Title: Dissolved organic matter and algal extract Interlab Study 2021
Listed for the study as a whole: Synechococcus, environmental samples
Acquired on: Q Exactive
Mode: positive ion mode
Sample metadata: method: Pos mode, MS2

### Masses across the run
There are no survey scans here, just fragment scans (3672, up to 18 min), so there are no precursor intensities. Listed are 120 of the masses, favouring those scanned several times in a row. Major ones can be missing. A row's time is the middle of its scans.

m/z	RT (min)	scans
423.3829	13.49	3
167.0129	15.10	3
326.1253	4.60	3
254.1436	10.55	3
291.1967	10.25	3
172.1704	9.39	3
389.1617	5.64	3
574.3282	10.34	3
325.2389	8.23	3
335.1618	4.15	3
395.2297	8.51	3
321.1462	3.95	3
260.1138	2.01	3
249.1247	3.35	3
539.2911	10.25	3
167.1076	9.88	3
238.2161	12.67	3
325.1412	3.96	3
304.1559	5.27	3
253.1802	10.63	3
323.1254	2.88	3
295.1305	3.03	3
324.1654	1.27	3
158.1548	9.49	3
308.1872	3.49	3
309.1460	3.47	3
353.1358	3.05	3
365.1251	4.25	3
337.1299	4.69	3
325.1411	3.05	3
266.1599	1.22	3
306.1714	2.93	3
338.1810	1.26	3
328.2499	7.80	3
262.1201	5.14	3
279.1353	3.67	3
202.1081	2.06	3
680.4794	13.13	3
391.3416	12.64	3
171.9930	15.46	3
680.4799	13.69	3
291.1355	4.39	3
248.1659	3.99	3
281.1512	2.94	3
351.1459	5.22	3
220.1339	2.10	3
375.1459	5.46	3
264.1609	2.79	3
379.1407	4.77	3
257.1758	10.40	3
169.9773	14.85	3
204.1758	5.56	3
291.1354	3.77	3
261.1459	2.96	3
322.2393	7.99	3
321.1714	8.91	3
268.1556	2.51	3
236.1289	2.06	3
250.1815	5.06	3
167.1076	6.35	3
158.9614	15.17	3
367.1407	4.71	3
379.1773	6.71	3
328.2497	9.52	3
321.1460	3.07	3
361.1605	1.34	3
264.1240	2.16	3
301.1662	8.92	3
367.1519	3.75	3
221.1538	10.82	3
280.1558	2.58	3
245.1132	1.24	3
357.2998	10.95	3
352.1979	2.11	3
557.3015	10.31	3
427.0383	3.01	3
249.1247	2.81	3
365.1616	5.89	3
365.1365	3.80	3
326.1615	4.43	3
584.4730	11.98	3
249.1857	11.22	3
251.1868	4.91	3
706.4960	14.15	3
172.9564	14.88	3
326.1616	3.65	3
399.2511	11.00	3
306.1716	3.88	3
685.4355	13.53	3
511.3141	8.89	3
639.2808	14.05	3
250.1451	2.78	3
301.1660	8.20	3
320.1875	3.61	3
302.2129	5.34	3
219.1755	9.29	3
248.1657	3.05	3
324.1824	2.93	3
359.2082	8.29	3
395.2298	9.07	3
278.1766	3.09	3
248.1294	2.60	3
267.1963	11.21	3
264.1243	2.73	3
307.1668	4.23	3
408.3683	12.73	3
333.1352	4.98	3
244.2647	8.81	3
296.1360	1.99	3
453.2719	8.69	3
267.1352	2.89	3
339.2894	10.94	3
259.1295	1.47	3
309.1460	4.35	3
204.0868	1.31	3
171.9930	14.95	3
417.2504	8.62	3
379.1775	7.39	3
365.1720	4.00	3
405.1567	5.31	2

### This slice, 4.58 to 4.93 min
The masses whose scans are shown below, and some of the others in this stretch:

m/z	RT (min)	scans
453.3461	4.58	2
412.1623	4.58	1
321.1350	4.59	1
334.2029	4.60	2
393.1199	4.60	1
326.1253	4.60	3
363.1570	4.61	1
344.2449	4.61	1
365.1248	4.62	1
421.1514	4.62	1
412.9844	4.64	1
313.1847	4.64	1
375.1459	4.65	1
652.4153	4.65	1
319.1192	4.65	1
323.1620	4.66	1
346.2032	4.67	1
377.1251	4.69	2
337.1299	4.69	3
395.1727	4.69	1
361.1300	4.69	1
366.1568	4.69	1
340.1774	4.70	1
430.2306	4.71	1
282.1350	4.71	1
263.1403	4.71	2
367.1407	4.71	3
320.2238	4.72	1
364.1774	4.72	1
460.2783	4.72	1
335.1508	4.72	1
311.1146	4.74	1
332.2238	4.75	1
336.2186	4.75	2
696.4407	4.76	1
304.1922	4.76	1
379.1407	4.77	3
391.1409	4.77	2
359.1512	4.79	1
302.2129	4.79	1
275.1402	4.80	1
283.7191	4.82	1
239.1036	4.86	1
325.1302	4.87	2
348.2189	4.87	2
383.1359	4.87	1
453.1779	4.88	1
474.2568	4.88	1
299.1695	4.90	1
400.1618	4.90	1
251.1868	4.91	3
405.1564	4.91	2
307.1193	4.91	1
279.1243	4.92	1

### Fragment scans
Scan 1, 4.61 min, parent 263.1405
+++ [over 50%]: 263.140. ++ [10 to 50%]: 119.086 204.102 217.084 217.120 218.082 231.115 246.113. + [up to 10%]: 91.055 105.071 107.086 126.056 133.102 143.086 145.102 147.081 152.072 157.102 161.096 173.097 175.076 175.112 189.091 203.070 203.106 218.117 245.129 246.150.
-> Tentative composition C14H19N2O3+.
Fragment ions:
263.140 precursor
246.113 C14H16NO3+ (loss of NH3)
245.129 C14H17N2O2+ (loss of H2O)
231.115 C13H15N2O2+ (loss of CH4O)
218.082 C12H12NO3+ (loss of C2H7N)
204.102 C12H14NO2+ (loss of C2H5NO)
175.112 C12H15O+ (loss of C2H4N2O2)
175.076 C11H11O2+ (loss of C3H8N2O)
173.097 C12H13O+ (loss of C2H6N2O2)
161.096 C11H13O+
157.102 C12H13+
152.072 C8H10NO2+
147.081 C10H11O+
145.102 C11H13+
143.086 C11H11+
126.056 C6H8NO2+
119.086 C9H11+
107.086 C8H11+
105.071 C8H9+
91.055 C7H7+

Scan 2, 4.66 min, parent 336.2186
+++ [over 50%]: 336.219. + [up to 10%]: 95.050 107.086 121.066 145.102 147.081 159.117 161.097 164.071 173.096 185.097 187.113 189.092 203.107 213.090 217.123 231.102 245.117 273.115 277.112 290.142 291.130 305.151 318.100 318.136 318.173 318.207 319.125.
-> Tentative composition C19H30NO4+.

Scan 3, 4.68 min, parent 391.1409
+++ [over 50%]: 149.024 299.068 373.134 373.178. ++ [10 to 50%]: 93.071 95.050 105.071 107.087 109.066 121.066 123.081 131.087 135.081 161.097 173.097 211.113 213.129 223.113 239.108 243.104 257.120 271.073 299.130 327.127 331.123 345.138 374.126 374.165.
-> By mass alone: 131.087 C10H11+, 121.066 C8H9O+, 109.066 C7H9O+, 107.087 C8H11+, 105.071 C8H9+, 95.050 C6H7O+, 93.071 C7H9+.

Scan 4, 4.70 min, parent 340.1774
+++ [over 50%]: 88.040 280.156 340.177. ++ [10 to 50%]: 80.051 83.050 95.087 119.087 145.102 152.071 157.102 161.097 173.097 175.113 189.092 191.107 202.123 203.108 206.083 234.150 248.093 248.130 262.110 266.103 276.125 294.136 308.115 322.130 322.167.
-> Likely formula C17H25NO6 ([M+H]+, ion C17H26NO6+).
Fragment ions:
340.177 precursor
322.167 C17H24NO5+ (loss of H2O)
294.136 C15H20NO5+ (loss of C2H6O)
280.156 C15H22NO4+ (loss of C2H4O2)
276.125 C15H18NO4+
266.103 C13H16NO5+ (loss of C4H10O)
262.110 C14H16NO4+
248.130 C14H18NO3+ (loss of C3H8O3)
234.150 C14H20NO2+
206.083 C11H12NO3+
203.108 C13H15O2+
202.123 C13H16NO+
191.107 C12H15O2+
189.092 C12H13O2+
175.113 C12H15O+
173.097 C12H13O+
161.097 C11H13O+
157.102 C12H13+
152.071 C8H10NO2+
145.102 C11H13+
119.087 C9H11+
95.087 C7H11+
88.040 C3H6NO2+
83.050 C5H7O+
80.051 C5H6N+

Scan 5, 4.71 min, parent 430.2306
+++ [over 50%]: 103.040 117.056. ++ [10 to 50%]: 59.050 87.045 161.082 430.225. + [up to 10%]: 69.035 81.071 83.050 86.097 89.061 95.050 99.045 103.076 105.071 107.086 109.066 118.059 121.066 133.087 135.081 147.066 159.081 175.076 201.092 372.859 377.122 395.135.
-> [M+NH4]+ of C17H32O11; best candidate, uncertain: COC(=O)COCCOCCOCCOCCOCCOCCOCC(=O)O.
Fragment ions:
161.082 C7H13O4+
147.066 C6H11O4+
117.056 C5H9O3+
103.076 C5H11O2+
103.040 C4H7O3+
89.061 C4H9O2+
87.045 C4H7O2+
83.050 C5H7O+
59.050 C3H7O+
Chance of each structure for C17H32O11 [M+NH4]+:
COC(=O)COCCOCCOCCOCCOCCOCCOCC(=O)O 52%
something else 48%

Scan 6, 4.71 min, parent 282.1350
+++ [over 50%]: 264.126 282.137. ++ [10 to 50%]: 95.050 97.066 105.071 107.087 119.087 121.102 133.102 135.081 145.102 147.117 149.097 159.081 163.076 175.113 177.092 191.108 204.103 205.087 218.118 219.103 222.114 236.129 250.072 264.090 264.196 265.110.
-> The ion is C14H20NO5+.
Fragment ions:
282.137 precursor
265.110 C14H17O5+ (loss of NH3)
264.126 C14H18NO4+ (loss of H2O)
236.129 C13H18NO3+ (loss of CH2O2)
222.114 C12H16NO3+ (loss of C2H4O2)
219.103 C13H15O3+ (loss of CH5NO2)
218.118 C13H16NO2+ (loss of CH2O2 + H2O)
205.087 C12H13O3+ (loss of C2H7NO2)
204.103 C12H14NO2+ (loss of C2H6O3)
191.108 C12H15O2+ (loss of C2H5NO3)
177.092 C11H13O2+
175.113 C12H15O+
163.076 C10H11O2+
159.081 C11H11O+
149.097 C10H13O+
147.117 C11H15+
145.102 C11H13+
119.087 C9H11+
107.087 C8H11+
105.071 C8H9+
97.066 C6H9O+
95.050 C6H7O+

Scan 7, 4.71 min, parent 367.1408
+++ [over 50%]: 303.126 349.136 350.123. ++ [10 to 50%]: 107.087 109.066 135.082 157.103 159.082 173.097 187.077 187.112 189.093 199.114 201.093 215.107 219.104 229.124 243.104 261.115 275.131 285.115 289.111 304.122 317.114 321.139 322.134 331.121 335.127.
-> Neutral losses: 2 H2O to 331.121, C6H12O6 to 187.077. By mass alone: 157.103 C12H13+, 109.066 C7H9O+, 107.087 C8H11+.

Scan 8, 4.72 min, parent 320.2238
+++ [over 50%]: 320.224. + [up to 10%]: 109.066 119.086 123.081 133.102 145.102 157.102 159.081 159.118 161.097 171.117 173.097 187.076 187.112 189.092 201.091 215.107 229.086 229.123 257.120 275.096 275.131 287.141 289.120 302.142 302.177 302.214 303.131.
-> Tentative composition C19H30NO3+.
Fragment ions:
320.224 precursor
302.214 C19H28NO2+ (loss of H2O)
189.092 C12H13O2+
187.112 C13H15O+
173.097 C12H13O+
171.117 C13H15+
161.097 C11H13O+
159.118 C12H15+
159.081 C11H11O+
157.102 C12H13+
145.102 C11H13+
119.086 C9H11+
109.066 C7H9O+

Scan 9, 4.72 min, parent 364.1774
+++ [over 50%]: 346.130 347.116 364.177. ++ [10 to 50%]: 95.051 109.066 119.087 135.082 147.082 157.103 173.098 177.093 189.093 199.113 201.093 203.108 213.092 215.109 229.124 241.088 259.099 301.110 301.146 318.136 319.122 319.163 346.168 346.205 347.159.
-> The ion is C19H26NO6+.
Fragment ions:
364.177 precursor
346.168 C19H24NO5+ (loss of H2O)
318.136 C17H20NO5+ (loss of C2H6O)
301.146 C18H21O4+ (loss of CH5NO2)
301.110 C17H17O5+
259.099 C15H15O4+
229.124 C15H17O2+
215.109 C14H15O2+
213.092 C14H13O2+
203.108 C13H15O2+
201.093 C13H13O2+
199.113 C14H15O+
189.093 C12H13O2+
177.093 C11H13O2+
173.098 C12H13O+
157.103 C12H13+
147.082 C10H11O+
119.087 C9H11+
109.066 C7H9O+
95.051 C6H7O+

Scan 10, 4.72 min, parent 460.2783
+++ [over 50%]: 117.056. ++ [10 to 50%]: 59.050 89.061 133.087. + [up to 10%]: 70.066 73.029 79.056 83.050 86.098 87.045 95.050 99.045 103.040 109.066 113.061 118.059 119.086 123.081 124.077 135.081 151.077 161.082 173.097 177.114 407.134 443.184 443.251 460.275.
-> [M+NH4]+ of C19H38O11, probably COC(=O)COCCOCCOCCOCCOCCOCCOCCOCCO. Class: Carboxylic acids and derivatives.
Fragment ions:
460.275 precursor
443.251 C19H39O11+ (loss of NH3)
177.114 C8H17O4+ from *CCOCCOCCOCCO
161.082 C7H13O4+
117.056 C5H9O3+
89.061 C4H9O2+ from *CCOCCO
87.045 C4H7O2+
59.050 C3H7O+
Chance of each structure for C19H38O11 [M+NH4]+:
COC(=O)COCCOCCOCCOCCOCCOCCOCCOCCO 71%
O=C(O)CCOCCOCCOCCOCCOCCOCCOCCOCCO 5%
something else 24%

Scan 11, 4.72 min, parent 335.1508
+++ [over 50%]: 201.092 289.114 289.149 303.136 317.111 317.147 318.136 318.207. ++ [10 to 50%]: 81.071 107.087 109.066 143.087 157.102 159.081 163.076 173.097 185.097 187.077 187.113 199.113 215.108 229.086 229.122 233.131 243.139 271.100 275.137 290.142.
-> Reads as calcium adduct ion (CaC15H28O4Na+).

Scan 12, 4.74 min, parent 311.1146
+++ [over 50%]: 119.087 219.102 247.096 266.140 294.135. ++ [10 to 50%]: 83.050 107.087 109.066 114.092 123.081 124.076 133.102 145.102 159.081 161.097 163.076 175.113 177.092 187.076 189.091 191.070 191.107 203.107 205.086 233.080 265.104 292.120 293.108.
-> Reads as calcium adduct ion (CaC9H23N2O7+).

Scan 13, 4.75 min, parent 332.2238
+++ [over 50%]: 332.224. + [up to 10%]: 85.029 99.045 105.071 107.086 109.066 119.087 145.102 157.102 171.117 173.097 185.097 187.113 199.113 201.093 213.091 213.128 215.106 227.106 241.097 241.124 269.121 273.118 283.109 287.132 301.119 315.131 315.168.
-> Tentative composition C20H30NO3+.
Fragment ions:
332.224 precursor
213.128 C15H17O+
201.093 C13H13O2+
199.113 C14H15O+
187.113 C13H15O+
185.097 C13H13O+
173.097 C12H13O+
171.117 C13H15+
157.102 C12H13+
145.102 C11H13+
119.087 C9H11+
109.066 C7H9O+
107.086 C8H11+
105.071 C8H9+
99.045 C5H7O2+
85.029 C4H5O2+

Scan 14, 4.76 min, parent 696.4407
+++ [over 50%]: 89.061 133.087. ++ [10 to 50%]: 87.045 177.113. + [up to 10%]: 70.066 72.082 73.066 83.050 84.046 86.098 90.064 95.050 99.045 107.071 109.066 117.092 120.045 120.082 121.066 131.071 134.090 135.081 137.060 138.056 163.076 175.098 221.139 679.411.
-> [M+NH4]+ of C30H62O16, probably HO-PEG15-OH, OCCOCCOCCOCCOCCOCCOCCOCCOCCOCCOCCOCCOCCOCCOCCO. Class: Organooxygen compounds.
Fragment ions:
177.113 C8H17O4+ from *CCOCCOCCOCCO
131.071 C6H11O3+
107.071 C4H11O3+ from *OCCOCCO
89.061 C4H9O2+ from *CCOCCO
87.045 C4H7O2+
Chance of each structure for C30H62O16 [M+NH4]+:
HO-PEG15-OH, OCCOCCOCCOCCOCCOCCOCCOCCOCCOCCOCCOCCOCCOCCOCCO 87%
something else 13%

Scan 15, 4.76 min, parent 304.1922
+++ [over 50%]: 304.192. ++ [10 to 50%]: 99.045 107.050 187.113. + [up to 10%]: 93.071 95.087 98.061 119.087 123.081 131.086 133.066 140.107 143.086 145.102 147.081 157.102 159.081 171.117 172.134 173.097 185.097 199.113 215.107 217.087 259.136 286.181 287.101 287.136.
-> The ion is C18H26NO3+.
Fragment ions:
304.192 precursor
286.181 C18H24NO2+ (loss of H2O)
217.087 C13H13O3+ (loss of C5H13N)
215.107 C14H15O2+ (loss of C4H11NO)
199.113 C14H15O+
187.113 C13H15O+
185.097 C13H13O+
173.097 C12H13O+
172.134 C9H18NO2+
171.117 C13H15+
159.081 C11H11O+
157.102 C12H13+
147.081 C10H11O+
145.102 C11H13+
143.086 C11H11+
133.066 C9H9O+
131.086 C10H11+
119.087 C9H11+
107.050 C7H7O+
99.045 C5H7O2+
95.087 C7H11+
93.071 C7H9+

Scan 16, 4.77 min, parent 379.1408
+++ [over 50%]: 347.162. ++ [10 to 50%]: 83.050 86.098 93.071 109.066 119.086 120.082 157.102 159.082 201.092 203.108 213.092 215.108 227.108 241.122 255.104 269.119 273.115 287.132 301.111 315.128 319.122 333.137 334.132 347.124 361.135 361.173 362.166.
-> Neutral losses: CH2O2 to 333.137, C6H8O6 to 203.108. By mass alone: 157.102 C12H13+, 120.082 C8H10N+, 119.086 C9H11+, 93.071 C7H9+, 86.098 C5H12N+, 83.050 C5H7O+.

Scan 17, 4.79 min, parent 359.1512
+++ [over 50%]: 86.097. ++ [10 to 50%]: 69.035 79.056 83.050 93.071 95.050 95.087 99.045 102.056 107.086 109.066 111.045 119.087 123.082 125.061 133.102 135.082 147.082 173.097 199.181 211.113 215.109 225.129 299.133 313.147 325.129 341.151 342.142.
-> Neutral losses: CH2O2 to 313.147. By mass alone: 119.087 C9H11+, 111.045 C6H7O2+, 109.066 C7H9O+, 107.086 C8H11+, 102.056 C4H8NO2+, 99.045 C5H7O2+, 95.087 C7H11+, 95.050 C6H7O+, 93.071 C7H9+, 86.097 C5H12N+, 83.050 C5H7O+, 79.056 C6H7+, 69.035 C4H5O+.

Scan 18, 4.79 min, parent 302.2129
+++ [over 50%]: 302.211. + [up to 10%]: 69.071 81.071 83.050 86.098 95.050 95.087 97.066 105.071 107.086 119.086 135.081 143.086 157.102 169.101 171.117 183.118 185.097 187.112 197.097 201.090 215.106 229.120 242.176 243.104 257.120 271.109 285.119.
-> Tentative composition C19H28NO2+. This ion alone may not settle the call.
Fragment ions:
302.211 precursor
185.097 C13H13O+
183.118 C14H15+
171.117 C13H15+
157.102 C12H13+
143.086 C11H11+
119.086 C9H11+
107.086 C8H11+
105.071 C8H9+
97.066 C6H9O+
95.087 C7H11+
95.050 C6H7O+
86.098 C5H12N+
83.050 C5H7O+
81.071 C6H9+
69.071 C5H9+

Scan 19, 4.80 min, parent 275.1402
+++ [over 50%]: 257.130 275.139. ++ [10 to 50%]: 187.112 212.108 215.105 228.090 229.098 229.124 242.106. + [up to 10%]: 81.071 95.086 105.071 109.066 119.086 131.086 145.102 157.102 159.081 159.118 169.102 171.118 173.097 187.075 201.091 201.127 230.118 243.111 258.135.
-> The ion is C15H19N2O3+.
Fragment ions:
275.139 precursor
257.130 C15H17N2O2+ (loss of H2O)
242.106 C14H14N2O2+•
230.118 C14H16NO2+ (loss of CH3NO)
229.098 C13H13N2O2+ (loss of C2H6O)
228.090 C13H12N2O2+•
212.108 C14H14NO+ (loss of CH5NO2)
187.112 C13H15O+ (loss of C2H4N2O2)
173.097 C12H13O+
171.118 C13H15+
169.102 C13H13+
159.118 C12H15+
159.081 C11H11O+
157.102 C12H13+
145.102 C11H13+
131.086 C10H11+
119.086 C9H11+
109.066 C7H9O+
105.071 C8H9+
95.086 C7H11+
81.071 C6H9+

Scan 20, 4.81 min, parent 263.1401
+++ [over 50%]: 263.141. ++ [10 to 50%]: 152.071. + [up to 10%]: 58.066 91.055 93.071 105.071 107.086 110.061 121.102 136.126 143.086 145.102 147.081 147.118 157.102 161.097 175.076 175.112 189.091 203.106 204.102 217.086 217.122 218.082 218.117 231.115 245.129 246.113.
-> Tentative composition C14H19N2O3+.
Fragment ions:
263.141 precursor
246.113 C14H16NO3+ (loss of NH3)
245.129 C14H17N2O2+ (loss of H2O)
231.115 C13H15N2O2+ (loss of CH4O)
218.082 C12H12NO3+ (loss of C2H7N)
204.102 C12H14NO2+ (loss of C2H5NO)
189.091 C12H13O2+ (loss of C2H6N2O)
175.112 C12H15O+ (loss of C2H4N2O2)
175.076 C11H11O2+ (loss of C3H8N2O)
161.097 C11H13O+
157.102 C12H13+
152.071 C8H10NO2+
147.118 C11H15+
147.081 C10H11O+
145.102 C11H13+
143.086 C11H11+
110.061 C6H8NO+
107.086 C8H11+
105.071 C8H9+
93.071 C7H9+
91.055 C7H7+
58.066 C3H8N+

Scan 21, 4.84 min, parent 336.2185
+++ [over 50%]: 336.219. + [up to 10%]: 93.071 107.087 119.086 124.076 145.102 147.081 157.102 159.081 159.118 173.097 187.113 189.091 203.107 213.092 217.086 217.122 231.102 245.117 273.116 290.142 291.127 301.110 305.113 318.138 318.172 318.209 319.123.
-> The ion is C19H30NO4+.

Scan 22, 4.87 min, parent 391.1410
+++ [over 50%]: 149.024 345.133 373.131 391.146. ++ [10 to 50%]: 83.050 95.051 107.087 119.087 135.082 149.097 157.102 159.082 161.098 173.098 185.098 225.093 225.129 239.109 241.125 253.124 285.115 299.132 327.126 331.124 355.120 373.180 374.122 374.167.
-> The ion is C20H23O8+.
Fragment ions:
373.131 C20H21O7+ (loss of H2O)
355.120 C20H19O6+ (loss of 2 H2O)
327.126 C19H19O5+ (loss of CH2O2 + H2O)
285.115 C17H17O4+
253.124 C17H17O2+
241.125 C16H17O2+
239.109 C16H15O2+
225.129 C16H17O+
225.093 C15H13O2+
185.098 C13H13O+
173.098 C12H13O+
161.098 C11H13O+
159.082 C11H11O+
157.102 C12H13+
149.097 C10H13O+
149.024 C8H5O3+
119.087 C9H11+
107.087 C8H11+
95.051 C6H7O+
83.050 C5H7O+
Chance of each structure:
Eurycomanone, C=C1C(O)C2(O)OCC34C(CC5C(C)=CC(=O)C(O)C5(C)C23)OC(=O)C(O)C14O as [M+H-H2O]+ 6%
CC1CCC2(C(=O)O)C(C(=O)O)C(=O)CCC2C12CC(c1ccoc1)OC2=O as [M+H]+ 5%
something else 89%

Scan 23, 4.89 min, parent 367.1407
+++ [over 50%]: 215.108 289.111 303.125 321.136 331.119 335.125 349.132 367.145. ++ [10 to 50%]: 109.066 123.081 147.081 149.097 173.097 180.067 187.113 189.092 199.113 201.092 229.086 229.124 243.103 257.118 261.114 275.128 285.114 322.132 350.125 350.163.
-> Likely formula C18H22O8 ([M+H]+, ion C18H23O8+).
Fragment ions:
367.145 precursor
349.132 C18H21O7+ (loss of H2O)
331.119 C18H19O6+ (loss of 2 H2O)
321.136 C17H21O6+ (loss of CH2O2)
303.125 C17H19O5+ (loss of CH2O2 + H2O)
285.114 C17H17O4+
261.114 C15H17O4+
257.118 C16H17O3+
243.103 C15H15O3+
229.124 C15H17O2+
229.086 C14H13O3+
215.108 C14H15O2+
201.092 C13H13O2+
199.113 C14H15O+
189.092 C12H13O2+
187.113 C13H15O+
173.097 C12H13O+
149.097 C10H13O+
147.081 C10H11O+
109.066 C7H9O+
Chance of each structure for C18H22O8 [M+H]+:
CC(O)C1OC(=O)CC2=C1C(O)C1OC(=O)C3(C)C(O)C4OC4C2(C)C13 7%
CCC1OC(=O)C=C2C3(C)C(O)C(O)C(O)C4(C)C(=O)OC(C43)C3OC213 (in silico) 5%
something else 88%

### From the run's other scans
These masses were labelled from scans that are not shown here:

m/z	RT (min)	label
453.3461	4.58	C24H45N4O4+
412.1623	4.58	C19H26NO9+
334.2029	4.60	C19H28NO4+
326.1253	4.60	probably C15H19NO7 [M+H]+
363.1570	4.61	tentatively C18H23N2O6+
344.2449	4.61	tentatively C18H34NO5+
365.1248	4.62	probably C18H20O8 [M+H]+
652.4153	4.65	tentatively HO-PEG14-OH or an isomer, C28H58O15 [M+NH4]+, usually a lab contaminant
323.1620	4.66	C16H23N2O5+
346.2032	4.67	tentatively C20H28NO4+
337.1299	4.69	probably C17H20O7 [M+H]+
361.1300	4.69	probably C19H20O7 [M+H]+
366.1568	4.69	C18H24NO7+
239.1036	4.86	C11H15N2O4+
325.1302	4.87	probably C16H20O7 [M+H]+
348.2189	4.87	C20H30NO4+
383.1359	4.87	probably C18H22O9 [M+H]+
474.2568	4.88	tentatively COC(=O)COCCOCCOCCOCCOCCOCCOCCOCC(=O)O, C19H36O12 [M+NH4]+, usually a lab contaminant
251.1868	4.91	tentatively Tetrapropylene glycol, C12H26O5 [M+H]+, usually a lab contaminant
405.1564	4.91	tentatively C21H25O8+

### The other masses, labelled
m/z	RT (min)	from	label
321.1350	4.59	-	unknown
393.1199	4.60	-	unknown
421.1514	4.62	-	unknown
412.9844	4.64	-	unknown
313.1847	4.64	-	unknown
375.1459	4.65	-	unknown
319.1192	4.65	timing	probably [M+H-H2O]+ of the molecule that gives 337.1299 (C17H20O7)
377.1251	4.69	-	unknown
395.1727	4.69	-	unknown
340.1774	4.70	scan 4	probably C17H25NO6 [M+H]+
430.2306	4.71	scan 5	tentatively COC(=O)COCCOCCOCCOCCOCCOCCOCC(=O)O, C17H32O11 [M+NH4]+, usually a lab contaminant
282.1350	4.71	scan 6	C14H20NO5+
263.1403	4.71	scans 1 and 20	tentatively C14H19N2O3+
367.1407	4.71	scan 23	probably C18H22O8 [M+H]+
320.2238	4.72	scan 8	tentatively C19H30NO3+
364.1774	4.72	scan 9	C19H26NO6+
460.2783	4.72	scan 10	likely COC(=O)COCCOCCOCCOCCOCCOCCOCCOCCO, C19H38O11 [M+NH4]+, usually a lab contaminant
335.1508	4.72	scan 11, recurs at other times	probably a calcium adduct ion (perhaps background, or a peak's tail)
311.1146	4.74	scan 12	probably a calcium adduct ion
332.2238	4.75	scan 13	tentatively C20H30NO3+
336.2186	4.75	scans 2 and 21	tentatively C19H30NO4+
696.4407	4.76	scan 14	likely HO-PEG15-OH, C30H62O16 [M+NH4]+, usually a lab contaminant
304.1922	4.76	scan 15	C18H26NO3+
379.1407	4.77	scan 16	unknown
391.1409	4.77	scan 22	C20H23O8+
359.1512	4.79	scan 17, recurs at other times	unknown (perhaps background, or a peak's tail)
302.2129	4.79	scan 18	tentatively C19H28NO2+
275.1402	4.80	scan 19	C15H19N2O3+
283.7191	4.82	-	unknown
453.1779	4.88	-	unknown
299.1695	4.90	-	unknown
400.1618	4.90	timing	probably [M+NH4]+ of the molecule that gives 383.1359 (C18H22O9)
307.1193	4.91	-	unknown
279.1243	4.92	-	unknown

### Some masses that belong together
- At 4.69 min, 2 masses probably come from one molecule, C17H20O7: 337.1299 [M+H]+ and 319.1192 [M+H-H2O]+.
- At 4.87 min, 2 masses probably come from one molecule, C18H22O9: 383.1359 [M+H]+ and 400.1618 [M+NH4]+.